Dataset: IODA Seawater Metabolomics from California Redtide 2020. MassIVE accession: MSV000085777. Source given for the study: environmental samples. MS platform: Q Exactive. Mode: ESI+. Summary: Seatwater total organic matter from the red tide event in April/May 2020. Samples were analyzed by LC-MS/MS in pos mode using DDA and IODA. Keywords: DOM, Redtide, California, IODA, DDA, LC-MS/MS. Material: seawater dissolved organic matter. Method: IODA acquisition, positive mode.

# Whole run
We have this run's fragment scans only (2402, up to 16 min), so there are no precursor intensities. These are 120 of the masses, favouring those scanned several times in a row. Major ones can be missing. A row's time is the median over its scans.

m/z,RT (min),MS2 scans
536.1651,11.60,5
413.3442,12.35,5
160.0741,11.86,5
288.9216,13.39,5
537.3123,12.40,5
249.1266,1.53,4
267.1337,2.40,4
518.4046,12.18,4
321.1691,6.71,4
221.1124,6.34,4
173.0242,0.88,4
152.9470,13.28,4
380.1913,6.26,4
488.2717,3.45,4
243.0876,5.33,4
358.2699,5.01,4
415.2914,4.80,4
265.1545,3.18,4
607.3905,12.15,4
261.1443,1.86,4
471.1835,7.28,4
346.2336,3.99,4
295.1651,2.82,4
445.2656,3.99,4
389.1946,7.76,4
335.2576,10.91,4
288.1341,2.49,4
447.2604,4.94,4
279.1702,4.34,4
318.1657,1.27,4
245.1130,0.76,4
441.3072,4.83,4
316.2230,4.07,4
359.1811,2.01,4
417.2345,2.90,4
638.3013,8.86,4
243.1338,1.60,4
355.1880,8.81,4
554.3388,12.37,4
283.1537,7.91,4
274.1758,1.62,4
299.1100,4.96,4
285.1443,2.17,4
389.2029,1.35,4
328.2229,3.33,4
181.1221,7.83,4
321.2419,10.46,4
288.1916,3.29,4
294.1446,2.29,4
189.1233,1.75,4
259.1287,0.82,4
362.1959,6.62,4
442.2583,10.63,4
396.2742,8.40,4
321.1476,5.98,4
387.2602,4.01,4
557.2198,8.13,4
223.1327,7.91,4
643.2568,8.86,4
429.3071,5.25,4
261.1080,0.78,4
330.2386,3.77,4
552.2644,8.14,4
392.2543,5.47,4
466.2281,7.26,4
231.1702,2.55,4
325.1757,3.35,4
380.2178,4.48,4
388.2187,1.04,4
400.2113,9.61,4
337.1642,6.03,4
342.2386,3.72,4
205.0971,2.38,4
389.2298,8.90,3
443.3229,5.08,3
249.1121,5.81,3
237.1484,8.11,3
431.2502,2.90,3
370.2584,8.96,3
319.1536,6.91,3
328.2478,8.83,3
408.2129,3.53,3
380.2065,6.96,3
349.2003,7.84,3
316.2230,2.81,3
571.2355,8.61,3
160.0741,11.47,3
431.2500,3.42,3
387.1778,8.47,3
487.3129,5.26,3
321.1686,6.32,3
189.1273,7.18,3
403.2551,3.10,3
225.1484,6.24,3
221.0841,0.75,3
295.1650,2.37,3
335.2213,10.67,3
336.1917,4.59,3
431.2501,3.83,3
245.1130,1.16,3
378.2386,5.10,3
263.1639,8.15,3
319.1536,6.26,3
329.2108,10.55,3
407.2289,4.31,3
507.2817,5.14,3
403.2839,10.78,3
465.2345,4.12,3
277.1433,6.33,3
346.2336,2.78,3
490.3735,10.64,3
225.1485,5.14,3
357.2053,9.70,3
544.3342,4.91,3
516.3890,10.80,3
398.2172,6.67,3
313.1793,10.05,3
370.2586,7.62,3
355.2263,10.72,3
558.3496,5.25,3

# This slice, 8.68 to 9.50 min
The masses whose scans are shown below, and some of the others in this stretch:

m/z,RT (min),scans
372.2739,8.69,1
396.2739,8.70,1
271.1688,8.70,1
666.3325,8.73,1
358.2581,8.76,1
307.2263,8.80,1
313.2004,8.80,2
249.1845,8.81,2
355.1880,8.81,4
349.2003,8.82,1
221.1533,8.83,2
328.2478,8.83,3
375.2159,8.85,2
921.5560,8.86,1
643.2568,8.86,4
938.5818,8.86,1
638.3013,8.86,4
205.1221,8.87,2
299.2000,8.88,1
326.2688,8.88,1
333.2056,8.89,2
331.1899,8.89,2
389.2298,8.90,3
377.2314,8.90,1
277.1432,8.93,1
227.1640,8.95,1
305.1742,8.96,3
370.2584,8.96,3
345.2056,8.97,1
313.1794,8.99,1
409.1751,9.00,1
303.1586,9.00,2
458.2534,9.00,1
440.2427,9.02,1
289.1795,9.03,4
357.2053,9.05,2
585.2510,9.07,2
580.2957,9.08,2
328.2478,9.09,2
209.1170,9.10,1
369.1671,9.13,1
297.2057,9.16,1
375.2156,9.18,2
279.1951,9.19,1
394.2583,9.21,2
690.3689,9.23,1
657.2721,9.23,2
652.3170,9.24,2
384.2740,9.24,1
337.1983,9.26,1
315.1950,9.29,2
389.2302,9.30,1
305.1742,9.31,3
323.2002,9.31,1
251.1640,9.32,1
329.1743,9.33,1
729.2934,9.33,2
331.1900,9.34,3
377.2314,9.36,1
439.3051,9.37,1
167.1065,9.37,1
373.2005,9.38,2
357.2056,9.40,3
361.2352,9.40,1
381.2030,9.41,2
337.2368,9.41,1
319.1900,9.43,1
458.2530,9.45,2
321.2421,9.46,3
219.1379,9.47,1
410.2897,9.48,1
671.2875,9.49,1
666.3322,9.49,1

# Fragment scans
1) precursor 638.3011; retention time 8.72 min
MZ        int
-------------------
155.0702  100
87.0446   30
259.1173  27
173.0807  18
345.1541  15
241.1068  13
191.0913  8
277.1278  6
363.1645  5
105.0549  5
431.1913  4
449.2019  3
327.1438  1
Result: [M+NH4]+ of C28H44O15, probably CC(O)CC(=O)OC(C)CC(=O)OC(C)CC(=O)OC(C)CC(=O)OC(C)CC(=O)OC(C)CC(=O)OC(C)CC(=O)O. Likely class: Carboxylic acids and derivatives.
Chance of each structure for C28H44O15 [M+NH4]+:
- CC(O)CC(=O)OC(C)CC(=O)OC(C)CC(=O)OC(C)CC(=O)OC(C)CC(=O)OC(C)CC(=O)OC(C)CC(=O)O (0.75)
- not listed (0.25)

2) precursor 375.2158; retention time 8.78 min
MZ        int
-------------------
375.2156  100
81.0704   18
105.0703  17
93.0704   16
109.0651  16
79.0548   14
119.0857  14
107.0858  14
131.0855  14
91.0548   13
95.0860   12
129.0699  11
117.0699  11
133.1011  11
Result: Ion formula C22H31O5+; adduct and structure open.

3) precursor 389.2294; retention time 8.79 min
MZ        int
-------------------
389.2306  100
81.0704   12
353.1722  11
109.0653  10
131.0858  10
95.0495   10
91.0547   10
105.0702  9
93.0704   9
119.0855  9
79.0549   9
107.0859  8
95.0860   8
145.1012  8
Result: Ion formula probably C21H34NaO5+. The call may need more than this one scan.

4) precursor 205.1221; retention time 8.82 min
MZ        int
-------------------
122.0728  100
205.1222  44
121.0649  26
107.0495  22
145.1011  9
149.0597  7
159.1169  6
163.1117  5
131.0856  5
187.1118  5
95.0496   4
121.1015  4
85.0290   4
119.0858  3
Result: Ion formula C13H17O2+; adduct and structure open.

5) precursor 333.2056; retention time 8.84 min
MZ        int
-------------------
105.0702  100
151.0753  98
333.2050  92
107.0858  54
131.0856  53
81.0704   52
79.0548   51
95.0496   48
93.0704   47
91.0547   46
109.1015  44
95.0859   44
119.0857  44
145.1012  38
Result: Likely formula C20H28O4 ([M+H]+, ion C20H29O4+).
Chance of each structure for C20H28O4 [M+H]+:
- C=C1CCC2C(C)(CO)C(O)CCC2(C)C1C=CC1=CCOC1=O (0.04)
- CC1CCC2(CO)C(C(=O)O)=CCCC2C1(C)CCc1ccoc1 (0.04)
- CC1CC(O)C2(C)C(C(=O)O)=CCCC2C1(C)CCc1ccoc1 (0.03)
- not listed (0.89)

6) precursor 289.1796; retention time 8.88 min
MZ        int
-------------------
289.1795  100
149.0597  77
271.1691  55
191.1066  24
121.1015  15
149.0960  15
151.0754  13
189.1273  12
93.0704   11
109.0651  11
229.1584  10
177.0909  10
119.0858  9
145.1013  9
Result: Ion formula C18H25O3+; adduct and structure open.

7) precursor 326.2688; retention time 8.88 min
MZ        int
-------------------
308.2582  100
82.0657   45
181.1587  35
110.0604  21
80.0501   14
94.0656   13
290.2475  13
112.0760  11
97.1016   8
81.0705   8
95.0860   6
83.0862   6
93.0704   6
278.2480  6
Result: Ion formula C19H36NO3+; adduct and structure open.

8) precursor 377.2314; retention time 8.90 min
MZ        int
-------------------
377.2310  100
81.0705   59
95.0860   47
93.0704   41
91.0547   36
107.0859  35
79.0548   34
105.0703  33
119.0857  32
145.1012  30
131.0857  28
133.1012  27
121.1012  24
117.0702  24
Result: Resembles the [M+H]+ spectrum of 7-hydroxy-1,4a-dimethyl-9-oxo-7-propan-2-yl-2,3,4,4b,5,6,10,10a-octahydrophenanthrene-1-carboxylic acid (CC(C)C1(O)C=C2C(=O)CC3C(C)(C(=O)O)CCCC3(C)C2CC1, m/z 335.2217); the precursor differs by +C2H2O. That gives C22H32O5 ([M+H]+). The link is tentative.

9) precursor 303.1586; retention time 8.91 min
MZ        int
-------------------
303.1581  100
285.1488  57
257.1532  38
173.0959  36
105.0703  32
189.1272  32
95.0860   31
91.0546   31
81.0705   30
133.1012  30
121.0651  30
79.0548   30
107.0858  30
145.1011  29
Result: Ion formula C18H23O4+; adduct and structure open.

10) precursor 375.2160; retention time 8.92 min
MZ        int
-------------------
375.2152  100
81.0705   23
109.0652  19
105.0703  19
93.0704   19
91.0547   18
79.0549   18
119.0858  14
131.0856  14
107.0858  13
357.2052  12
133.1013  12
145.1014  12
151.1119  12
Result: Ion formula C22H31O5+; adduct and structure open.

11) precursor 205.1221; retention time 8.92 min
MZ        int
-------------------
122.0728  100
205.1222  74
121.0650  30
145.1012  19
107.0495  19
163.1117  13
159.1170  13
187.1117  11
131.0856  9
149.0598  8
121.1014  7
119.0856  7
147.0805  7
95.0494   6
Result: Ion formula C13H17O2+; adduct and structure open.

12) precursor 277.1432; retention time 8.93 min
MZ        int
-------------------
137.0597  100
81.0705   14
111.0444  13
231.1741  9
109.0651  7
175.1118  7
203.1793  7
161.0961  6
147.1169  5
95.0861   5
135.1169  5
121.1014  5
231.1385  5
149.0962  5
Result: Ion formula C16H21O4+; adduct and structure open.

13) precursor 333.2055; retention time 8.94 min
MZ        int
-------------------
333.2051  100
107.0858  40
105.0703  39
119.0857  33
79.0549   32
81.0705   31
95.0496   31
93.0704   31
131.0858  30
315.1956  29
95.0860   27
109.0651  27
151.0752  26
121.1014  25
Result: Ion formula C20H29O4+; adduct and structure open.

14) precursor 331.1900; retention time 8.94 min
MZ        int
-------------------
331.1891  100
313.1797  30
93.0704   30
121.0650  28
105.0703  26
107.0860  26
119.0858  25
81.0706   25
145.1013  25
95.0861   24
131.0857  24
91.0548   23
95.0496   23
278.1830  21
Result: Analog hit: 4-Androsten-11beta-ol-3,17-dione | CC12CC(O)C3C(CCC4=CC(=O)CCC43C)C1CCC2=O | [M+H]+ | delta +27.9949 | +CO. Likely C20H26O4, observed as [M+H]+. The scaffold is a hypothesis.

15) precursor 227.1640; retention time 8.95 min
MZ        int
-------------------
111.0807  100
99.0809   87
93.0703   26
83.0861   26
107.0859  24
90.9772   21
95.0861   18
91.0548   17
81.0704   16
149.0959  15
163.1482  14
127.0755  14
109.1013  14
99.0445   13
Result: Ion formula C13H23O3+; adduct and structure open.

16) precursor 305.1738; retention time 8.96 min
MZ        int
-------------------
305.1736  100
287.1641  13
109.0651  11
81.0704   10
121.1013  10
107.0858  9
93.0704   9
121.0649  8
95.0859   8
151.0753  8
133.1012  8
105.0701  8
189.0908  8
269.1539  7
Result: Ion formula C18H25O4+; adduct and structure open.

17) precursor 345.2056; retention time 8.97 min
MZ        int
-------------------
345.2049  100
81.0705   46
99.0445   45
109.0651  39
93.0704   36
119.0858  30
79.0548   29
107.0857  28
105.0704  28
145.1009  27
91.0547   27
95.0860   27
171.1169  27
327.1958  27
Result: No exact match. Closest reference: Tibolone, C#CC1(O)CCC2C3C(C)CC4=C(CCC(=O)C4)C3CCC21C ([M+H]+ 313.2162), shifted by +31.9898 (+O2). So [M+H]+ of C21H28O4. The formula is firmer than the structure.

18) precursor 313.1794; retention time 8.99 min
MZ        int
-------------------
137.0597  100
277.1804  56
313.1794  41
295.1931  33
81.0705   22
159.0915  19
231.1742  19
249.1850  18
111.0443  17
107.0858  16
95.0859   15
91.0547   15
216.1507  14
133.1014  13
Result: Ion formula C20H25O3+; adduct and structure open.

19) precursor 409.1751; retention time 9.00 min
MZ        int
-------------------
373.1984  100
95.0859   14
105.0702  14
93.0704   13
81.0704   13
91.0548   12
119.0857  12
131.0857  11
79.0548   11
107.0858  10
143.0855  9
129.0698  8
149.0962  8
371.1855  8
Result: Precursor loses HCl to 373.1984. Low-mass fragments fit 105.0702 C8H9+, 95.0859 C7H11+, 93.0704 C7H9+, 91.0548 C7H7+, 81.0704 C6H9+. Formula: undetermined. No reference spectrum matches.

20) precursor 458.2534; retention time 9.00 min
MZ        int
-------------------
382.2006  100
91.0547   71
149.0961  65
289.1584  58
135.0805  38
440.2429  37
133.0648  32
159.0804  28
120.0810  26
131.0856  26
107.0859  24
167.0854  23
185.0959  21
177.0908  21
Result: Ion formula C26H36NO6+; adduct and structure open.

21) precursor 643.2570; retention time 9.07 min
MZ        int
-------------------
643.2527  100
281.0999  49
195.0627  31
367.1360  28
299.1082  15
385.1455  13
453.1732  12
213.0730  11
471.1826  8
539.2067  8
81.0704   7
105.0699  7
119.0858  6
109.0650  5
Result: This mass peaks at the same time as that of scan 1, and together they fit one molecule, C28H44O15, as [M+NH4]+ there and [M+Na]+ here. Going by this scan only: Low-mass fragments fit 119.0858 C9H11+, 109.0650 C7H9O+, 105.0699 C8H9+, 81.0704 C6H9+. Formula: undetermined. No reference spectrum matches.

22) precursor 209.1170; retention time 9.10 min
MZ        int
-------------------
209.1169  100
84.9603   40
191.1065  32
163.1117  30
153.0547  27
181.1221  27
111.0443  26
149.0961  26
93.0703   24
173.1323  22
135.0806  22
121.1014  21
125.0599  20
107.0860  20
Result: Precursor loses H2O to 191.1065, CO to 181.1221, CH2O2 to 163.1117, C4H8 to 153.0547. Ion formula C12H17O3+; adduct and structure open.

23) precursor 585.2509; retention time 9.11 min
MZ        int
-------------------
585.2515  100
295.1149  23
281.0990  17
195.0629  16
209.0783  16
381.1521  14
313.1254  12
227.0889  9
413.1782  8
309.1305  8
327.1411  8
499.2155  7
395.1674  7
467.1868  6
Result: Likely formula C26H42O13 ([M+Na]+, ion C26H42NaO13+).

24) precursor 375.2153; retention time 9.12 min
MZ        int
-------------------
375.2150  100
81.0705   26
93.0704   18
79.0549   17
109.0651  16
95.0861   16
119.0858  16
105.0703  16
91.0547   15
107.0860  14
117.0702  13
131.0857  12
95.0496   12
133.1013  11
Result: Likely formula C20H32O5 ([M+Na]+, ion C20H32NaO5+). This ion alone may not settle the call.

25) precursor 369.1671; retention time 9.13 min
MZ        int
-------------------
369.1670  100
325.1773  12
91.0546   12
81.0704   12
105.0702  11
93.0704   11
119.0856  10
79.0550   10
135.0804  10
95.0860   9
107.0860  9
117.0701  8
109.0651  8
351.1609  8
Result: Precursor loses CO2 to 325.1773. Likely formula C20H26O5 ([M+Na]+, ion C20H26NaO5+). A better scan would help confirm this.

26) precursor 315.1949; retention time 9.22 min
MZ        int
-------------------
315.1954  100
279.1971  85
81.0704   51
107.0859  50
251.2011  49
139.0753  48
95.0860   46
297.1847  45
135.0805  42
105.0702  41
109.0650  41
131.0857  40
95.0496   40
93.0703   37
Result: Precursor loses H2O to 297.1847. Ion formula C20H27O3+; adduct and structure open.

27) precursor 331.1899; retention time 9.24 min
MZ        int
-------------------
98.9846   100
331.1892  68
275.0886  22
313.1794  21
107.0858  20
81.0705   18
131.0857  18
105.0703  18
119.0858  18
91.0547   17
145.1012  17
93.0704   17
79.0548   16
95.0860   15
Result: Precursor loses H2O to 313.1794. Ion formula C20H27O4+; adduct and structure open.

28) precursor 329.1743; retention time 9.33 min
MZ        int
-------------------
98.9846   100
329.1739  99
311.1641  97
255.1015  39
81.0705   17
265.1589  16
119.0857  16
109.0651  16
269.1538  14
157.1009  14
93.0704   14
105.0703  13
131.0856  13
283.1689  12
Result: Precursor loses H2O to 311.1641, CH2O2 to 283.1689, C2H4O2 to 269.1538, CH2O2 + H2O to 265.1589. Ion formula C20H25O4+; adduct and structure open.

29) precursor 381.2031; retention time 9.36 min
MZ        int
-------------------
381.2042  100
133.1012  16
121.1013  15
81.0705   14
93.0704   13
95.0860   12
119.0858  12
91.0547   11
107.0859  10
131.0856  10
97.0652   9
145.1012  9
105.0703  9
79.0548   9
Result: Likely formula C22H30O4 ([M+Na]+, ion C22H30NaO4+).

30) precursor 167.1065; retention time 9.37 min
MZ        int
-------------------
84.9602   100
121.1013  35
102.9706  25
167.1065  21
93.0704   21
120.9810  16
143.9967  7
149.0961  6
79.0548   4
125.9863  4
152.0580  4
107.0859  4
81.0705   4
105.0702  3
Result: Ion formula C10H15O2+; adduct and structure open. Some main peaks are unassigned, so the spectrum may be mixed.

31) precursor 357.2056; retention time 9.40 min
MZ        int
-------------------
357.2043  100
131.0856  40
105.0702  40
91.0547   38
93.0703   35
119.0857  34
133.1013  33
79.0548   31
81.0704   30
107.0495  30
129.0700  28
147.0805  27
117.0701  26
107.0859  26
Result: Ion formula C22H29O4+; adduct and structure open.

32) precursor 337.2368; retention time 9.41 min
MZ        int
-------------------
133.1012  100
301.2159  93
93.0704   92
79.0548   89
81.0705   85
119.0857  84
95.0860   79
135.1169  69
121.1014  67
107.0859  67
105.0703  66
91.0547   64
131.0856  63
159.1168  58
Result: Ion formula C20H33O4+; adduct and structure open.

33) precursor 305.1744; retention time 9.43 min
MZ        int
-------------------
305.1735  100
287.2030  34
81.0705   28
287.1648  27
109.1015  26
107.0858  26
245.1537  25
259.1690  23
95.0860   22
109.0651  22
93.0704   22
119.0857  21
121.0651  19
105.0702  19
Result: Precursor loses H2O to 287.1648, CH2O2 to 259.1690, C2H4O2 to 245.1537. Ion formula C18H25O4+; adduct and structure open.

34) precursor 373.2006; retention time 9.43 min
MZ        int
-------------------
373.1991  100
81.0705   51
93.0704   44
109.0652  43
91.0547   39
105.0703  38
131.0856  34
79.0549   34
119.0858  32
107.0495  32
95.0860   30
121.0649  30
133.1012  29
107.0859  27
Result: Ion formula C22H29O5+; adduct and structure open.

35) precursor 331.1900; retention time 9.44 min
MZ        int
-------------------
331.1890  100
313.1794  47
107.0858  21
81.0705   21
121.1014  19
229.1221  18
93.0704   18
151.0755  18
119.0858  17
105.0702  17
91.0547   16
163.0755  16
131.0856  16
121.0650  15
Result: Ion formula C20H27O4+; adduct and structure open.

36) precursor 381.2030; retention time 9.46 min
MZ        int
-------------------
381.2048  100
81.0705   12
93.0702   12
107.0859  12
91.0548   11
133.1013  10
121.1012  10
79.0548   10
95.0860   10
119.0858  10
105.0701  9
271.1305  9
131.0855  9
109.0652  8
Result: Ion formula probably C22H30NaO4+.
Chance of each structure for C22H30O4 [M+Na]+:
- Canrenoic acid, CC12CCC(=O)C=C1C=CC1C2CCC2(C)C1CCC2(O)CCC(=O)O (0.25)
- not listed (0.75)

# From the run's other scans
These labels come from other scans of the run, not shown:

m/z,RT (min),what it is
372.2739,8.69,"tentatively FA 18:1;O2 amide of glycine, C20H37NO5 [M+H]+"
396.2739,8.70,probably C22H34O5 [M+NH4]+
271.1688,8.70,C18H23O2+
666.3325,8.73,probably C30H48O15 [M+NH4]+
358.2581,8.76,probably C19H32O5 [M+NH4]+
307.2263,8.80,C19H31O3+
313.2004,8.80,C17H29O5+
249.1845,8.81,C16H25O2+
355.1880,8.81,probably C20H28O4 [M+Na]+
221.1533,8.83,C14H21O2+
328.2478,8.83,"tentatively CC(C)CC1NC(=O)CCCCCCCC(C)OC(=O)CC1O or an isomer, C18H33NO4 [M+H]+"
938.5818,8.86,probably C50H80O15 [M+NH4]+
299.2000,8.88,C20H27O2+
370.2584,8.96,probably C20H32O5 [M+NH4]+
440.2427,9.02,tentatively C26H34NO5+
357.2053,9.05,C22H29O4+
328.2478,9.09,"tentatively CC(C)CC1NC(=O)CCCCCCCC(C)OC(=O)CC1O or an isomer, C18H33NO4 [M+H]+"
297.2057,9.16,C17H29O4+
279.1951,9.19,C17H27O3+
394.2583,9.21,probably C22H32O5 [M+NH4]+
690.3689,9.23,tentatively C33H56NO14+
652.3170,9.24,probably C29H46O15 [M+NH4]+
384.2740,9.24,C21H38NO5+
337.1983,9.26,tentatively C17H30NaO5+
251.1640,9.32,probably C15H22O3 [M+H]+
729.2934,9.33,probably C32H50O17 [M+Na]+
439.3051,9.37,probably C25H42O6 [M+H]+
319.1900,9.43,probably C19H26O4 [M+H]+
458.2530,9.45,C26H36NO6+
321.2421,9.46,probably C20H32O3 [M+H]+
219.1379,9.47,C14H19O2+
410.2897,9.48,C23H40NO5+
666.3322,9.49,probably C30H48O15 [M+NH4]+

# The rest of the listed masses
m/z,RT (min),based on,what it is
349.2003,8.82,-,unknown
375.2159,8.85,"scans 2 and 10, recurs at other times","C22H31O5+ (perhaps background, or a peak's tail)"
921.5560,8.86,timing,probably [M+H]+ of the molecule that gives 938.5818 (C50H80O15)
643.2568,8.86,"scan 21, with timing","probably [M+Na]+ of the molecule that gives 638.3013 (C28H44O15), usually a lab contaminant"
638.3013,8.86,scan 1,"likely CC(O)CC(=O)OC(C)CC(=O)OC(C)CC(=O)OC(C)CC(=O)OC(C)CC(=O)OC(C)CC(=O)OC(C)CC(=O)O, C28H44O15 [M+NH4]+, usually a lab contaminant"
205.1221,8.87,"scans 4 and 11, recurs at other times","C13H17O2+ (perhaps background, or a peak's tail)"
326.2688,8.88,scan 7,C19H36NO3+
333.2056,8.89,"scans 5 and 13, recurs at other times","probably C20H28O4 [M+H]+ (perhaps background, or a peak's tail)"
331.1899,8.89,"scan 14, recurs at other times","probably C20H26O4 [M+H]+ (perhaps background, or a peak's tail)"
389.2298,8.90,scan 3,tentatively C21H34NaO5+
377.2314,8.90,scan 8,probably C22H32O5 [M+H]+
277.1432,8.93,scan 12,C16H21O4+
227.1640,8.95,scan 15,C13H23O3+
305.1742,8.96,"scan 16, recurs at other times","C18H25O4+ (perhaps background, or a peak's tail)"
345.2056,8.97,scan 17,probably C21H28O4 [M+H]+
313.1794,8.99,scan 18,C20H25O3+
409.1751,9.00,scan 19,unknown
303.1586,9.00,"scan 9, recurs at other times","C18H23O4+ (perhaps background, or a peak's tail)"
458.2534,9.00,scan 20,C26H36NO6+
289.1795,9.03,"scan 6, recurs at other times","C18H25O3+ (perhaps background, or a peak's tail)"
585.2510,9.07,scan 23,probably C26H42O13 [M+Na]+
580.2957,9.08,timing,probably [M+NH4]+ of the molecule that gives 585.2510 (C26H42O13)
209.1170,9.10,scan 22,C12H17O3+
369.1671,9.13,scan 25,probably C20H26O5 [M+Na]+
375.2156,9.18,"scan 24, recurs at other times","probably C20H32O5 [M+Na]+ (perhaps background, or a peak's tail)"
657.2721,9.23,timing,probably [M+Na]+ of the molecule that gives 652.3170 (C29H46O15)
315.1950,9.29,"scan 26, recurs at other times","C20H27O3+ (perhaps background, or a peak's tail)"
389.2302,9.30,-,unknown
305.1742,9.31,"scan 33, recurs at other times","C18H25O4+ (perhaps background, or a peak's tail)"
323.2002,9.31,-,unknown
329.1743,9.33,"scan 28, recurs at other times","C20H25O4+ (perhaps background, or a peak's tail)"
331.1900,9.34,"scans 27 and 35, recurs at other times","C20H27O4+ (perhaps background, or a peak's tail)"
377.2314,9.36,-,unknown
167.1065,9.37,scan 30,probably C10H15O2+ (the spectrum may be mixed)
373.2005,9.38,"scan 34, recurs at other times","C22H29O5+ (perhaps background, or a peak's tail)"
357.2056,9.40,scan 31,C22H29O4+
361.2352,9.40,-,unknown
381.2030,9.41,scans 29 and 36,probably C22H30O4 [M+Na]+
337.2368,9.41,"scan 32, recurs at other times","C20H33O4+ (perhaps background, or a peak's tail)"
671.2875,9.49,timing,probably [M+Na]+ of the molecule that gives 666.3322 (C30H48O15)

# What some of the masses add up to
- At 8.86 min, 2 masses probably come from one molecule, C50H80O15: 938.5818 [M+NH4]+ and 921.5560 [M+H]+.
- At 8.86 min, 2 masses probably come from one molecule, likely CC(O)CC(=O)OC(C)CC(=O)OC(C)CC(=O)OC(C)CC(=O)OC(C)CC(=O)OC(C)CC(=O)OC(C)CC(=O)O (C28H44O15), usually a lab contaminant: 638.3013 [M+NH4]+ and 643.2568 [M+Na]+.
- At 9.07 min, 2 masses probably come from one molecule, C26H42O13: 585.2510 [M+Na]+ and 580.2957 [M+NH4]+.
- At 9.24 min, 2 masses probably come from one molecule, C29H46O15: 652.3170 [M+NH4]+ and 657.2721 [M+Na]+.
- At 9.49 min, 2 masses probably come from one molecule, C30H48O15: 666.3322 [M+NH4]+ and 671.2875 [M+Na]+.